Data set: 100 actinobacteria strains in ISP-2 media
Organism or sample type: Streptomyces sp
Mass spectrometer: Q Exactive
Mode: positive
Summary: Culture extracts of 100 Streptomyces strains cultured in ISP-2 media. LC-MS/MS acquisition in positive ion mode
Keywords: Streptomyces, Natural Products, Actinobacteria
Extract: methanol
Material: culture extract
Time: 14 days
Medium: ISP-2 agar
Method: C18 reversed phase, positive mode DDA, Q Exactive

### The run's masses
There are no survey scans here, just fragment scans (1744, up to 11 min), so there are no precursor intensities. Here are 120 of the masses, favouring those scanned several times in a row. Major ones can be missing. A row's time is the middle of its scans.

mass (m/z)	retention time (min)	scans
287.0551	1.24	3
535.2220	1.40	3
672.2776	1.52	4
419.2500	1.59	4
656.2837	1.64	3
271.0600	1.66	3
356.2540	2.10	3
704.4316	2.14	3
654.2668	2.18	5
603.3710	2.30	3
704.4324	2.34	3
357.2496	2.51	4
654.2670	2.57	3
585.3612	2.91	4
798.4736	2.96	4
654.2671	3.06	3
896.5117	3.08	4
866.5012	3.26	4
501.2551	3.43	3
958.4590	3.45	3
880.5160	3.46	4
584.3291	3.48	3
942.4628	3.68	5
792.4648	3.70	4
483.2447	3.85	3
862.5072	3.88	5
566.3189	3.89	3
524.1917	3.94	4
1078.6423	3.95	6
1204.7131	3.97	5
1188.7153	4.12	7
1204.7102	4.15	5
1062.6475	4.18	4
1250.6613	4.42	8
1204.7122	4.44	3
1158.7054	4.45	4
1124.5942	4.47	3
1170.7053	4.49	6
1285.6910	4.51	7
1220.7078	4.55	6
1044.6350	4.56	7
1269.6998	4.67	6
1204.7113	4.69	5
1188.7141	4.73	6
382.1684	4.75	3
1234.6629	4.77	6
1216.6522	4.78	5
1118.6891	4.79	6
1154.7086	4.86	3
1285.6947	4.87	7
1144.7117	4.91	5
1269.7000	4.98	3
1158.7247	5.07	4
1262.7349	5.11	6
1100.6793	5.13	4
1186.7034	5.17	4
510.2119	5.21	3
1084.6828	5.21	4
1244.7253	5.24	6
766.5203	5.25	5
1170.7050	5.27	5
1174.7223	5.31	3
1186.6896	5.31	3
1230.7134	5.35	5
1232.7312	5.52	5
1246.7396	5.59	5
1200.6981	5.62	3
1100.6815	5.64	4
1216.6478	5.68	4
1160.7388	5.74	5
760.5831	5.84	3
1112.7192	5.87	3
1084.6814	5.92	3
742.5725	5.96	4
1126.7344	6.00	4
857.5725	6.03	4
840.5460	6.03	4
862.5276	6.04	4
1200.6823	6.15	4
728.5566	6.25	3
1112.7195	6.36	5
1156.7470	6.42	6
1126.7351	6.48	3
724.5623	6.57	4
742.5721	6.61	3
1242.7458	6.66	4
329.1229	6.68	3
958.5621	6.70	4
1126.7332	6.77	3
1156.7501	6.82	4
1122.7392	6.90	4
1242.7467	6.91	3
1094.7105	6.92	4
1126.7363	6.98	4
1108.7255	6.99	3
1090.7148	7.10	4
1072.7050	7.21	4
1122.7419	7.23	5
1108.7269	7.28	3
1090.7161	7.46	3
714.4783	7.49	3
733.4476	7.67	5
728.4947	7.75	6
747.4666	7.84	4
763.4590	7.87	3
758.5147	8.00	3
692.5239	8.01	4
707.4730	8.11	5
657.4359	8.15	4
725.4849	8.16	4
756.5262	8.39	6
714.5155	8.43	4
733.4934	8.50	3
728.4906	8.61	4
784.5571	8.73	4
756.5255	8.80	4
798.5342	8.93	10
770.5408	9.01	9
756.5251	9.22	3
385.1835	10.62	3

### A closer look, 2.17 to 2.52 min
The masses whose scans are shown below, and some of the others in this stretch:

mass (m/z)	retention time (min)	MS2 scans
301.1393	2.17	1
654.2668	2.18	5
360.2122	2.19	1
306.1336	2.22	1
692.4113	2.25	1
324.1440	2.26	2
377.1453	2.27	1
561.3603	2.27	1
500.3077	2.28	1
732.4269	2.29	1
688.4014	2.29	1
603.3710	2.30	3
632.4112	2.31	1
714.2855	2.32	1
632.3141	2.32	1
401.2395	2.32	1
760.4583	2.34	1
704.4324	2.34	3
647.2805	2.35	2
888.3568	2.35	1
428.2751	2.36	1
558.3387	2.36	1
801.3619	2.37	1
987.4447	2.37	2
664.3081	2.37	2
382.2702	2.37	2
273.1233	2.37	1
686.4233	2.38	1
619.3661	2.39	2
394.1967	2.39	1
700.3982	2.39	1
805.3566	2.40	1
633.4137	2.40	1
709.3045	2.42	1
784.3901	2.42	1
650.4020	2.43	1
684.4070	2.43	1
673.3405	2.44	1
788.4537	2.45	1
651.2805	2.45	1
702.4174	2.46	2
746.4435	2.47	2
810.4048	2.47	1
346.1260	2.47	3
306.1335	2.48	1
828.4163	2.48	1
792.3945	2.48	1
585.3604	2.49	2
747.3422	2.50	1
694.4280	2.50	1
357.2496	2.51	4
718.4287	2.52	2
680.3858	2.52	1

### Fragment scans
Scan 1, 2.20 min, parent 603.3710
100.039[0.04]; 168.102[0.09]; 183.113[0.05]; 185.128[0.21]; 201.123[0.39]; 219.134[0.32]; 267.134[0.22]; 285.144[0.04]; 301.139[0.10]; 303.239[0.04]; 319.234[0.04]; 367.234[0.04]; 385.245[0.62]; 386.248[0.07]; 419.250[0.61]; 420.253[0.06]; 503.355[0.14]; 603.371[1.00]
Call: C27H51N6O9+; most likely C27H50N6O9 as [M+H]+. No structure assigned.
Possible structures for C27H50N6O9 [M+H]+ (probability):
- NCCCCCNC(=O)CCC(=O)N(O)CCCCCNC(=O)CCC(=O)N(O)CCCCCNC(=O)CCC(=O)O (in silico) 0.12
- not listed 0.88
Annotated peaks:
- m/z 603.371 C27H51N6O9+ precursor
- m/z 503.355 C23H47N6O6+
- m/z 419.250 C18H35N4O7+
- m/z 319.234 C14H31N4O4+
- m/z 303.239 C14H31N4O3+
- m/z 301.139 C13H21N2O6+
- m/z 285.144 C13H21N2O5+
- m/z 267.134 C13H19N2O4+
- m/z 219.134 C9H19N2O4+
- m/z 201.123 C9H17N2O3+
- m/z 185.128 C9H17N2O2+
- m/z 183.113 C9H15N2O2+
- m/z 168.102 C9H14NO2+
- m/z 100.039 C4H6NO2+

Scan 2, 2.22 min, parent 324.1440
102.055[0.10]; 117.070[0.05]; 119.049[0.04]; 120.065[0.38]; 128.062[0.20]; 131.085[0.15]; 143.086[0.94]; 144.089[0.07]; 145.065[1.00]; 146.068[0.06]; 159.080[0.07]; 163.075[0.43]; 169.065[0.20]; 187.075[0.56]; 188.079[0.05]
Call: C16H22NO6+; most likely C16H21NO6 as [M+H]+. No structure assigned.
Annotated peaks:
- m/z 187.075 C12H11O2+
- m/z 169.065 C12H9O+
- m/z 163.075 C10H11O2+
- m/z 159.080 C11H11O+
- m/z 145.065 C10H9O+
- m/z 143.086 C11H11+
- m/z 131.085 C10H11+
- m/z 128.062 C10H8+•
- m/z 120.065 C4H10NO3+
- m/z 119.049 C8H7O+
- m/z 117.070 C9H9+
- m/z 102.055 C4H8NO2+

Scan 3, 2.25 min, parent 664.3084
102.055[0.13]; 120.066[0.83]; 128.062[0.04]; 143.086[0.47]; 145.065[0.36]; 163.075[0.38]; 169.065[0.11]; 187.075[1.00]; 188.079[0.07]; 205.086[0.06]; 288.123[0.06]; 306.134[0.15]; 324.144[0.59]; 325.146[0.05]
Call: Tentative composition C31H43N7NaO8+. Another ion of the same compound would help confirm this.
Annotated peaks:
- m/z 205.086 C12H13O3+
- m/z 187.075 C12H11O2+
- m/z 169.065 C12H9O+
- m/z 163.075 C10H11O2+
- m/z 145.065 C10H9O+
- m/z 143.086 C11H11+
- m/z 120.066 C4H10NO3+
- m/z 102.055 C4H8NO2+

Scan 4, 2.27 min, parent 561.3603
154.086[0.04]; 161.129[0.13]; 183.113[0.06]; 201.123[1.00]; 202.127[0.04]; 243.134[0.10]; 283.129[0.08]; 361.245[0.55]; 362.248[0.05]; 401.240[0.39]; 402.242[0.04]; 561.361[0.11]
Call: Tentative: deferoxamine (C25H48N6O8, [M+H]+), CC(=O)N(O)CCCCCNC(=O)CCC(=O)N(O)CCCCCNC(=O)CCC(=O)N(O)CCCCCN, or a close isomer.
Annotated peaks:
- m/z 561.361 C25H49N6O8+ precursor
- m/z 401.240 C18H33N4O6+
- m/z 361.245 C16H33N4O5+
- m/z 283.129 C13H19N2O5+
- m/z 243.134 C11H19N2O4+
- m/z 201.123 C9H17N2O3+
- m/z 183.113 C9H15N2O2+
- m/z 154.086 C8H12NO2+

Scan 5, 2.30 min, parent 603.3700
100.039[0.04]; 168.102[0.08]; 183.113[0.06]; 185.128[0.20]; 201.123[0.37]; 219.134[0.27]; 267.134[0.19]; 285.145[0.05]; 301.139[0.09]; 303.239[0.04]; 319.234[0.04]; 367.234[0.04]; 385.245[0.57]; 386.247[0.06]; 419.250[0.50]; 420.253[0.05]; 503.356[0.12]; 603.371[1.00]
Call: C27H51N6O9+; most likely C27H50N6O9 as [M+H]+. No structure assigned.
Possible structures for C27H50N6O9 [M+H]+ (probability):
- NCCCCCNC(=O)CCC(=O)N(O)CCCCCNC(=O)CCC(=O)N(O)CCCCCNC(=O)CCC(=O)O (in silico) 0.12
- not listed 0.88
Annotated peaks:
- m/z 603.371 C27H51N6O9+ precursor
- m/z 503.356 C23H47N6O6+
- m/z 419.250 C18H35N4O7+
- m/z 319.234 C14H31N4O4+
- m/z 303.239 C14H31N4O3+
- m/z 301.139 C13H21N2O6+
- m/z 285.145 C13H21N2O5+
- m/z 267.134 C13H19N2O4+
- m/z 219.134 C9H19N2O4+
- m/z 201.123 C9H17N2O3+
- m/z 185.128 C9H17N2O2+
- m/z 183.113 C9H15N2O2+
- m/z 168.102 C9H14NO2+
- m/z 100.039 C4H6NO2+

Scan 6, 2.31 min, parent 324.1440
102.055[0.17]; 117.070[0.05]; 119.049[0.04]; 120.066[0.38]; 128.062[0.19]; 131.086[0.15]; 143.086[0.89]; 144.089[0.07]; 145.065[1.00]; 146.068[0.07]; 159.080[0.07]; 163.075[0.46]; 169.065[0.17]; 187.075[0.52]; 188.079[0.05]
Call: The ion is C16H22NO6+.
Annotated peaks:
- m/z 187.075 C12H11O2+
- m/z 169.065 C12H9O+
- m/z 163.075 C10H11O2+
- m/z 159.080 C11H11O+
- m/z 145.065 C10H9O+
- m/z 143.086 C11H11+
- m/z 131.086 C10H11+
- m/z 128.062 C10H8+•
- m/z 120.066 C4H10NO3+
- m/z 119.049 C8H7O+
- m/z 117.070 C9H9+
- m/z 102.055 C4H8NO2+

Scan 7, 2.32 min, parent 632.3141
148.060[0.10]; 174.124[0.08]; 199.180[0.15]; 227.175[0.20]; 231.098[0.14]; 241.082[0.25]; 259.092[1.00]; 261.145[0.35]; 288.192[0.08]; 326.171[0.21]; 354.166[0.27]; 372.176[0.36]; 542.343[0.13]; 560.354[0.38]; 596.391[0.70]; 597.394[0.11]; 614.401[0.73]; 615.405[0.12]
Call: Tentative composition C27H46N5O12+.
Annotated peaks:
- m/z 372.176 C16H26N3O7+
- m/z 354.166 C16H24N3O6+
- m/z 326.171 C15H24N3O5+
- m/z 288.192 C13H26N3O4+
- m/z 261.145 C11H21N2O5+
- m/z 259.092 C10H15N2O6+
- m/z 241.082 C10H13N2O5+
- m/z 231.098 C9H15N2O5+
- m/z 227.175 C12H23N2O2+
- m/z 199.180 C11H23N2O+
- m/z 174.124 C7H16N3O2+
- m/z 148.060 C5H10NO4+

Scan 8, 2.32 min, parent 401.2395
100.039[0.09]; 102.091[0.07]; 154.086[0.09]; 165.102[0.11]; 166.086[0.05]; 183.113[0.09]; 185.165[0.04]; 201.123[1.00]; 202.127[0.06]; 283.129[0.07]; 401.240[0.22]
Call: C18H32N4O6, [M+H]+: Bisucaberin or an isomer (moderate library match). O=C1CCC(=O)N(O)CCCCCNC(=O)CCC(=O)N(O)CCCCCN1. Belongs to Phenylpropanoids and polyketides > Macrolactams.
Annotated peaks:
- m/z 401.240 C18H33N4O6+ precursor
- m/z 283.129 C13H19N2O5+
- m/z 201.123 C9H17N2O3+
- m/z 183.113 C9H15N2O2+
- m/z 166.086 C9H12NO2+
- m/z 165.102 C9H13N2O+
- m/z 154.086 C8H12NO2+
- m/z 100.039 C4H6NO2+

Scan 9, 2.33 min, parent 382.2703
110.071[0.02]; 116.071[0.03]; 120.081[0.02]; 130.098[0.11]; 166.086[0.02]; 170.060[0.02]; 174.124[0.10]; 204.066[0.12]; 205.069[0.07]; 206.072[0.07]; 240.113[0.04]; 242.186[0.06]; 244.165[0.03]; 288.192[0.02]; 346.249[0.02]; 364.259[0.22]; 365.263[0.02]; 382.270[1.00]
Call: C20H36N3O4+; most likely C20H35N3O4 as [M+H]+. No structure assigned.
Annotated peaks:
- m/z 382.270 C20H36N3O4+ precursor
- m/z 364.259 C20H34N3O3+ (H2O lost)
- m/z 346.249 C20H32N3O2+ (2 H2O lost)
- m/z 288.192 C13H26N3O4+ (C7H10 lost)
- m/z 244.165 C11H22N3O3+
- m/z 242.186 C12H24N3O2+
- m/z 204.066 C11H10NO3+
- m/z 174.124 C7H16N3O2+
- m/z 170.060 C11H8NO+
- m/z 166.086 C9H12NO2+
- m/z 130.098 C5H12N3O+
- m/z 120.081 C8H10N+
- m/z 116.071 C5H10NO2+
- m/z 110.071 C5H8N3+

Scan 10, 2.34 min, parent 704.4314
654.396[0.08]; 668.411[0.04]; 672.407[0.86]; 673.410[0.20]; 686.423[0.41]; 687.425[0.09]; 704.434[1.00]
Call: Tentative composition C37H63NNaO10+.
Annotated peaks:
- m/z 704.434 C37H63NNaO10+ precursor
- m/z 686.423 C37H61NNaO9+ (H2O lost)
- m/z 672.407 C36H59NNaO9+ (CH4O lost)

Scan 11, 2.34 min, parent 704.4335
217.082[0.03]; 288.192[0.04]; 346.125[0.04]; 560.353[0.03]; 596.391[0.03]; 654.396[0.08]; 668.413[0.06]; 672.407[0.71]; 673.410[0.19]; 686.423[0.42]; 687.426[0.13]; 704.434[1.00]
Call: Tentative composition C37H63NNaO10+.
Annotated peaks:
- m/z 704.434 C37H63NNaO10+ precursor
- m/z 686.423 C37H61NNaO9+ (H2O lost)
- m/z 672.407 C36H59NNaO9+ (CH4O lost)
- m/z 596.391 C34H55NNaO6+
- m/z 346.125 C16H21NNaO6+

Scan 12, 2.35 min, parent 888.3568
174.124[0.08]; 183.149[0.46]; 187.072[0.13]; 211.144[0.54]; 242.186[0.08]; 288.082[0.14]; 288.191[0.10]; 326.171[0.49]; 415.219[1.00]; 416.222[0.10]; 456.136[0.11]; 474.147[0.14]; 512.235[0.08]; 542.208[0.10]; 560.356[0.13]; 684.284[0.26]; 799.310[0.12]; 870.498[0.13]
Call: Small ions: 174.124 C7H16N3O2+.

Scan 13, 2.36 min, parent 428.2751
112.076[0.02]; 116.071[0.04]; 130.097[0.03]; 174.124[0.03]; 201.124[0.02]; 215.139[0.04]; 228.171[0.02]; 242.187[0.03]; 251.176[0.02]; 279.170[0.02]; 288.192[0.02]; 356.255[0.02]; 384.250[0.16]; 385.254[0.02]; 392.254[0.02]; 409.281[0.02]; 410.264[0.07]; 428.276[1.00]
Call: Tentative composition C21H38N3O6+.
Annotated peaks:
- m/z 428.276 C21H38N3O6+ precursor
- m/z 410.264 C21H36N3O5+ (H2O lost)
- m/z 392.254 C21H34N3O4+ (2 H2O lost)
- m/z 384.250 C19H34N3O5+ (C2H4O lost)
- m/z 356.255 C18H34N3O4+ (C3H4O2 lost)
- m/z 288.192 C13H26N3O4+
- m/z 279.170 C15H23N2O3+
- m/z 251.176 C14H23N2O2+
- m/z 242.187 C12H24N3O2+
- m/z 228.171 C11H22N3O2+
- m/z 215.139 C10H19N2O3+
- m/z 201.124 C9H17N2O3+
- m/z 174.124 C7H16N3O2+
- m/z 130.097 C5H12N3O+
- m/z 116.071 C5H10NO2+
- m/z 112.076 C6H10NO+

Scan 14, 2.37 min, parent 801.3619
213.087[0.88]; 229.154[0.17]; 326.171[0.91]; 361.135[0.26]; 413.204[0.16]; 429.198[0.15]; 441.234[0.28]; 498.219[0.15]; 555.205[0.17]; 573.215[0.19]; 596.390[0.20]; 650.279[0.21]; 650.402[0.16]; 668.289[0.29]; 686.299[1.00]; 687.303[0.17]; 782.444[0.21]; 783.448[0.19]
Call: Unassigned.

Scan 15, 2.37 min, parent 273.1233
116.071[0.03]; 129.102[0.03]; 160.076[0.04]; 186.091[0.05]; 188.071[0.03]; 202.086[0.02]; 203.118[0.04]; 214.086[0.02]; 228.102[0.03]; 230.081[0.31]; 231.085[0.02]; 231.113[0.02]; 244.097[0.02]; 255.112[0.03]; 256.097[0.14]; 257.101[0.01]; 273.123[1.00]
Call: C15H17N2O3+; most likely C15H16N2O3 as [M+H]+. No structure assigned.
Annotated peaks:
- m/z 273.123 C15H17N2O3+ precursor
- m/z 256.097 C15H14NO3+ (NH3 lost)
- m/z 255.112 C15H15N2O2+ (H2O lost)
- m/z 244.097 C14H14NO3+ (CH3N lost)
- m/z 231.113 C13H15N2O2+ (C2H2O lost)
- m/z 230.081 C13H12NO3+ (C2H5N lost)
- m/z 228.102 C14H14NO2+ (CH3NO lost)
- m/z 214.086 C13H12NO2+ (C2H5NO lost)
- m/z 203.118 C12H15N2O+ (C3H2O2 lost)
- m/z 202.086 C12H12NO2+ (C3H5NO lost)
- m/z 188.071 C11H10NO2+ (C4H7NO lost)
- m/z 186.091 C12H12NO+ (C3H5NO2 lost)
- m/z 160.076 C10H10NO+
- m/z 116.071 C5H10NO2+

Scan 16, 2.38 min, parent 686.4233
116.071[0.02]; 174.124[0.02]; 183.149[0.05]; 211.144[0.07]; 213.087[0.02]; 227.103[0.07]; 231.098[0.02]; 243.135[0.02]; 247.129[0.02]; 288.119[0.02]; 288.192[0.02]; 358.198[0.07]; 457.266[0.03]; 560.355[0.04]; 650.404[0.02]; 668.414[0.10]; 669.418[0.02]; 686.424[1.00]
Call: Tentative composition C35H56N7O7+. Likely class: Carboxylic acids and derivatives.
Annotated peaks:
- m/z 686.424 C35H56N7O7+ precursor
- m/z 668.414 C35H54N7O6+ (H2O lost)
- m/z 650.404 C35H52N7O5+ (2 H2O lost)
- m/z 560.355 C28H46N7O5+
- m/z 457.266 C21H37N4O7+
- m/z 288.119 C11H18N3O6+
- m/z 231.098 C9H15N2O5+
- m/z 227.103 C10H15N2O4+
- m/z 213.087 C9H13N2O4+
- m/z 211.144 C11H19N2O2+
- m/z 183.149 C10H19N2O+
- m/z 174.124 C7H16N3O2+
- m/z 116.071 C5H10NO2+

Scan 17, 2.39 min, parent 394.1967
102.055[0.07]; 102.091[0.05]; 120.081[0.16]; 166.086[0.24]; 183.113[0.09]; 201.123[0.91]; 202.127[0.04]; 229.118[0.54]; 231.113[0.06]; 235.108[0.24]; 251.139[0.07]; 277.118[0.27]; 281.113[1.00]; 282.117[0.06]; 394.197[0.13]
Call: Likely Glu-Val-Phe, CC(C)C(NC(=O)C(N)CCC(=O)O)C(=O)NC(Cc1ccccc1)C(=O)O or a close isomer (C19H27N3O6, [M+H]+).
Annotated peaks:
- m/z 394.197 C19H28N3O6+ precursor
- m/z 281.113 C13H17N2O5+
- m/z 277.118 C14H17N2O4+
- m/z 251.139 C13H19N2O3+
- m/z 235.108 C12H15N2O3+
- m/z 231.113 C13H15N2O2+
- m/z 229.118 C10H17N2O4+
- m/z 201.123 C9H17N2O3+
- m/z 183.113 C9H15N2O2+
- m/z 166.086 C9H12NO2+
- m/z 120.081 C8H10N+
- m/z 102.091 C5H12NO+
- m/z 102.055 C4H8NO2+

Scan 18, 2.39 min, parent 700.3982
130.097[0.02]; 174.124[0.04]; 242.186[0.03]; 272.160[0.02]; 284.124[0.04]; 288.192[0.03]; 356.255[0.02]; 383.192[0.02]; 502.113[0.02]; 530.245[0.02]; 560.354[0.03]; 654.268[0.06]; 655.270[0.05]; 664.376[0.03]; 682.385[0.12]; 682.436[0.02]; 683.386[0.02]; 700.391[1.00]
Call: Neutral losses: 2 H2O to 664.376. Small ions: 174.124 C7H16N3O2+, 130.097 C5H12N3O+.

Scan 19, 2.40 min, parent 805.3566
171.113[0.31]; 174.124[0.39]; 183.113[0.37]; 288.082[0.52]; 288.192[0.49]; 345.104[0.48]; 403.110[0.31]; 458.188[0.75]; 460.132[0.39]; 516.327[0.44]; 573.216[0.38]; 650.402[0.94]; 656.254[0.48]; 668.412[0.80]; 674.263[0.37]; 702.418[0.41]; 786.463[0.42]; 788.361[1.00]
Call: Small ions: 174.124 C7H16N3O2+, 171.113 C8H15N2O2+.

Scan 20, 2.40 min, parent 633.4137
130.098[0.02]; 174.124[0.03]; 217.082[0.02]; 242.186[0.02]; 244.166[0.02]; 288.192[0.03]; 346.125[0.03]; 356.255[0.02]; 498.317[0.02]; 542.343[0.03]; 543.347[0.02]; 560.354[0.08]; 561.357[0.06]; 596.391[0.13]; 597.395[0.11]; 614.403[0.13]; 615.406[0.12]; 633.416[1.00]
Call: Tentative composition C40H57O6+.

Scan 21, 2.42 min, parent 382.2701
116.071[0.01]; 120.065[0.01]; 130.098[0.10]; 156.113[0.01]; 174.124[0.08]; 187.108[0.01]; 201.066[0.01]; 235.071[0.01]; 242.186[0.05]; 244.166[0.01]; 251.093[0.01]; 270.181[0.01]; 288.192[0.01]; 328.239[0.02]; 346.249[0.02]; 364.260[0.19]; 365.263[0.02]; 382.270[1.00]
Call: C20H36N3O4+; most likely C20H35N3O4 as [M+H]+. No structure assigned.
Annotated peaks:
- m/z 382.270 C20H36N3O4+ precursor
- m/z 364.260 C20H34N3O3+ (H2O lost)
- m/z 346.249 C20H32N3O2+ (2 H2O lost)
- m/z 328.239 C20H30N3O+ (3 H2O lost)
- m/z 288.192 C13H26N3O4+ (C7H10 lost)
- m/z 270.181 C13H24N3O3+
- m/z 244.166 C11H22N3O3+
- m/z 242.186 C12H24N3O2+
- m/z 201.066 C11H9N2O2+
- m/z 187.108 C8H15N2O3+
- m/z 174.124 C7H16N3O2+
- m/z 156.113 C7H14N3O+
- m/z 130.098 C5H12N3O+
- m/z 120.065 C4H10NO3+
- m/z 116.071 C5H10NO2+

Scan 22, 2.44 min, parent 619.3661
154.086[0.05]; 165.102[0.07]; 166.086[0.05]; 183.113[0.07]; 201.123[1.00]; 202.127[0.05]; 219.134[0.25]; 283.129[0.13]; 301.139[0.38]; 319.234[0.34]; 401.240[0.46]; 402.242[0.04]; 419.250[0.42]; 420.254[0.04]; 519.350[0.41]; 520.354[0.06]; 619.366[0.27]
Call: Likely Desferrioxamine G1, NCCCCCN(O)C(=O)CCC(O)=NCCCCCN(O)C(=O)CCC(O)=NCCCCCN(O)C(=O)CCC(=O)O or a close isomer (C27H50N6O10, [M+H]+). Likely class: Fatty Acyls.
Possible structures for C27H50N6O10 [M+H]+ (probability):
- Desferrioxamine G1, NCCCCCN(O)C(=O)CCC(O)=NCCCCCN(O)C(=O)CCC(O)=NCCCCCN(O)C(=O)CCC(=O)O 0.47
- not listed 0.53
Annotated peaks:
- m/z 619.366 C27H51N6O10+ precursor
- m/z 519.350 C23H47N6O7+
- m/z 419.250 C18H35N4O7+
- m/z 319.234 C14H31N4O4+
- m/z 301.139 C13H21N2O6+
- m/z 283.129 C13H19N2O5+
- m/z 219.134 C9H19N2O4+
- m/z 201.123 C9H17N2O3+
- m/z 183.113 C9H15N2O2+
- m/z 166.086 C9H12NO2+
- m/z 165.102 C9H13N2O+
- m/z 154.086 C8H12NO2+

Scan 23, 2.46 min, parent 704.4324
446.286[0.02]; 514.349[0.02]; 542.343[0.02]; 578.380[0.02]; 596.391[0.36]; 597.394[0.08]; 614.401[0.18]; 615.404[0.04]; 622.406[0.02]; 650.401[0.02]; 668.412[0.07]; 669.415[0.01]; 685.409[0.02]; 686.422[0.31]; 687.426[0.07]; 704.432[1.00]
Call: Tentative composition C35H58N7O8+. Another ion of the same compound would help confirm this.
Annotated peaks:
- m/z 704.432 C35H58N7O8+ precursor
- m/z 686.422 C35H56N7O7+ (H2O lost)
- m/z 668.412 C35H54N7O6+ (2 H2O lost)
- m/z 650.401 C35H52N7O5+ (3 H2O lost)
- m/z 614.401 C32H52N7O5+ (C3H6O3 lost)

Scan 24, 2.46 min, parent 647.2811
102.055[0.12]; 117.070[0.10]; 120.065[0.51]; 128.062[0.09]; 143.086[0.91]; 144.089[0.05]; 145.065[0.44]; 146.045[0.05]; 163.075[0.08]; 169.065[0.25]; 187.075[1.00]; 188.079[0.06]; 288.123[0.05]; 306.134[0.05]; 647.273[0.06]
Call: Small ions: 143.086 C11H11+, 120.065 C4H10NO3+, 117.070 C9H9+, 102.055 C4H8NO2+. Ranked ion formulas (unconfirmed): C32H43N2O12+, score 0.24.

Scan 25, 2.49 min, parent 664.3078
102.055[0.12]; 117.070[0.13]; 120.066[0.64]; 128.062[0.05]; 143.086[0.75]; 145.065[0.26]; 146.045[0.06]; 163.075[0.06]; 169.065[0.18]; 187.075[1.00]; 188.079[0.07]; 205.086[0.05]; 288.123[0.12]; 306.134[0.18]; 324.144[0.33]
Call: Small ions: 146.045 C5H8NO4+, 143.086 C11H11+, 120.066 C4H10NO3+, 117.070 C9H9+, 102.055 C4H8NO2+.

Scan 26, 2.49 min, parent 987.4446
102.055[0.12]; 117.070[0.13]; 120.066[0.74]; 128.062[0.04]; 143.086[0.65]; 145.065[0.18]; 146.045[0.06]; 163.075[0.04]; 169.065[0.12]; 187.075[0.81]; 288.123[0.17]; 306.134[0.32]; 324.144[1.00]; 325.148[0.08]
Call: Small ions: 146.045 C5H8NO4+, 143.086 C11H11+, 120.066 C4H10NO3+, 117.070 C9H9+, 102.055 C4H8NO2+.

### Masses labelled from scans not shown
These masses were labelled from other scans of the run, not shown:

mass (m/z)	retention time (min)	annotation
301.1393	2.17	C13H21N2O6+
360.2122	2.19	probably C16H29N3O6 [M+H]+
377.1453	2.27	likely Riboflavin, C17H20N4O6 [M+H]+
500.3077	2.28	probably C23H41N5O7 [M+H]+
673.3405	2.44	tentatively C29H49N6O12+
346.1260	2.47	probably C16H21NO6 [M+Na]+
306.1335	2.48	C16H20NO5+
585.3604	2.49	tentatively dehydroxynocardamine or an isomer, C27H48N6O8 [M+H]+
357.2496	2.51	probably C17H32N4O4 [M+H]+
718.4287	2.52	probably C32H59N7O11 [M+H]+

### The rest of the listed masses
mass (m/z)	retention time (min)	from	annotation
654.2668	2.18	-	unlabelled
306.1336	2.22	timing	probably [M+H-H2O]+ of the molecule that gives 324.1440 (C16H21NO6)
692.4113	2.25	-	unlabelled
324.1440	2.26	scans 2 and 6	probably C16H21NO6 [M+H]+
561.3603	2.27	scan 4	tentatively deferoxamine or an isomer, C25H48N6O8 [M+H]+
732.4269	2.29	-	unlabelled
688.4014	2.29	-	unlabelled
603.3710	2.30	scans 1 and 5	probably C27H50N6O9 [M+H]+
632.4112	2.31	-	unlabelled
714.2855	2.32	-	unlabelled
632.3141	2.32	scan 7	tentatively C27H46N5O12+
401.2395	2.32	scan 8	tentatively Bisucaberin or an isomer, C18H32N4O6 [M+H]+
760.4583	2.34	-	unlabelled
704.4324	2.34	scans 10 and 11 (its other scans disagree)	tentatively C37H63NNaO10+
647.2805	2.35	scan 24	unlabelled
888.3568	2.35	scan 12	unlabelled
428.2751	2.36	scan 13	tentatively C21H38N3O6+
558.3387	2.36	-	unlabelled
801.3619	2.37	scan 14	unlabelled
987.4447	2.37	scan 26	unlabelled
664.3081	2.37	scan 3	tentatively C31H43N7NaO8+
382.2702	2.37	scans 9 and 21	probably C20H35N3O4 [M+H]+
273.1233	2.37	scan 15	probably C15H16N2O3 [M+H]+
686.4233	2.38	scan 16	tentatively C35H56N7O7+
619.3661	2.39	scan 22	likely Desferrioxamine G1 or an isomer, C27H50N6O10 [M+H]+
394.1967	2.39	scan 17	likely Glu-Val-Phe or an isomer, C19H27N3O6 [M+H]+
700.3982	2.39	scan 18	unlabelled
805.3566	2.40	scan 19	unlabelled
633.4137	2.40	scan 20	tentatively C40H57O6+
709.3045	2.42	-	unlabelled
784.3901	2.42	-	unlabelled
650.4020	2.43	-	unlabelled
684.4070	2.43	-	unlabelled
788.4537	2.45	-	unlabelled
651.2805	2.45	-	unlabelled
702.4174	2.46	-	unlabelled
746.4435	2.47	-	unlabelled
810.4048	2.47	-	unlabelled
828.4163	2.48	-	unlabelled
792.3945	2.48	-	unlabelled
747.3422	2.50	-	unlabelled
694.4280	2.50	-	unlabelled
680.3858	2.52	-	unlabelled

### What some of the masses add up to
- At 2.26 min, 2 masses probably come from one molecule, C16H21NO6: 324.1440 [M+H]+ and 306.1336 [M+H-H2O]+.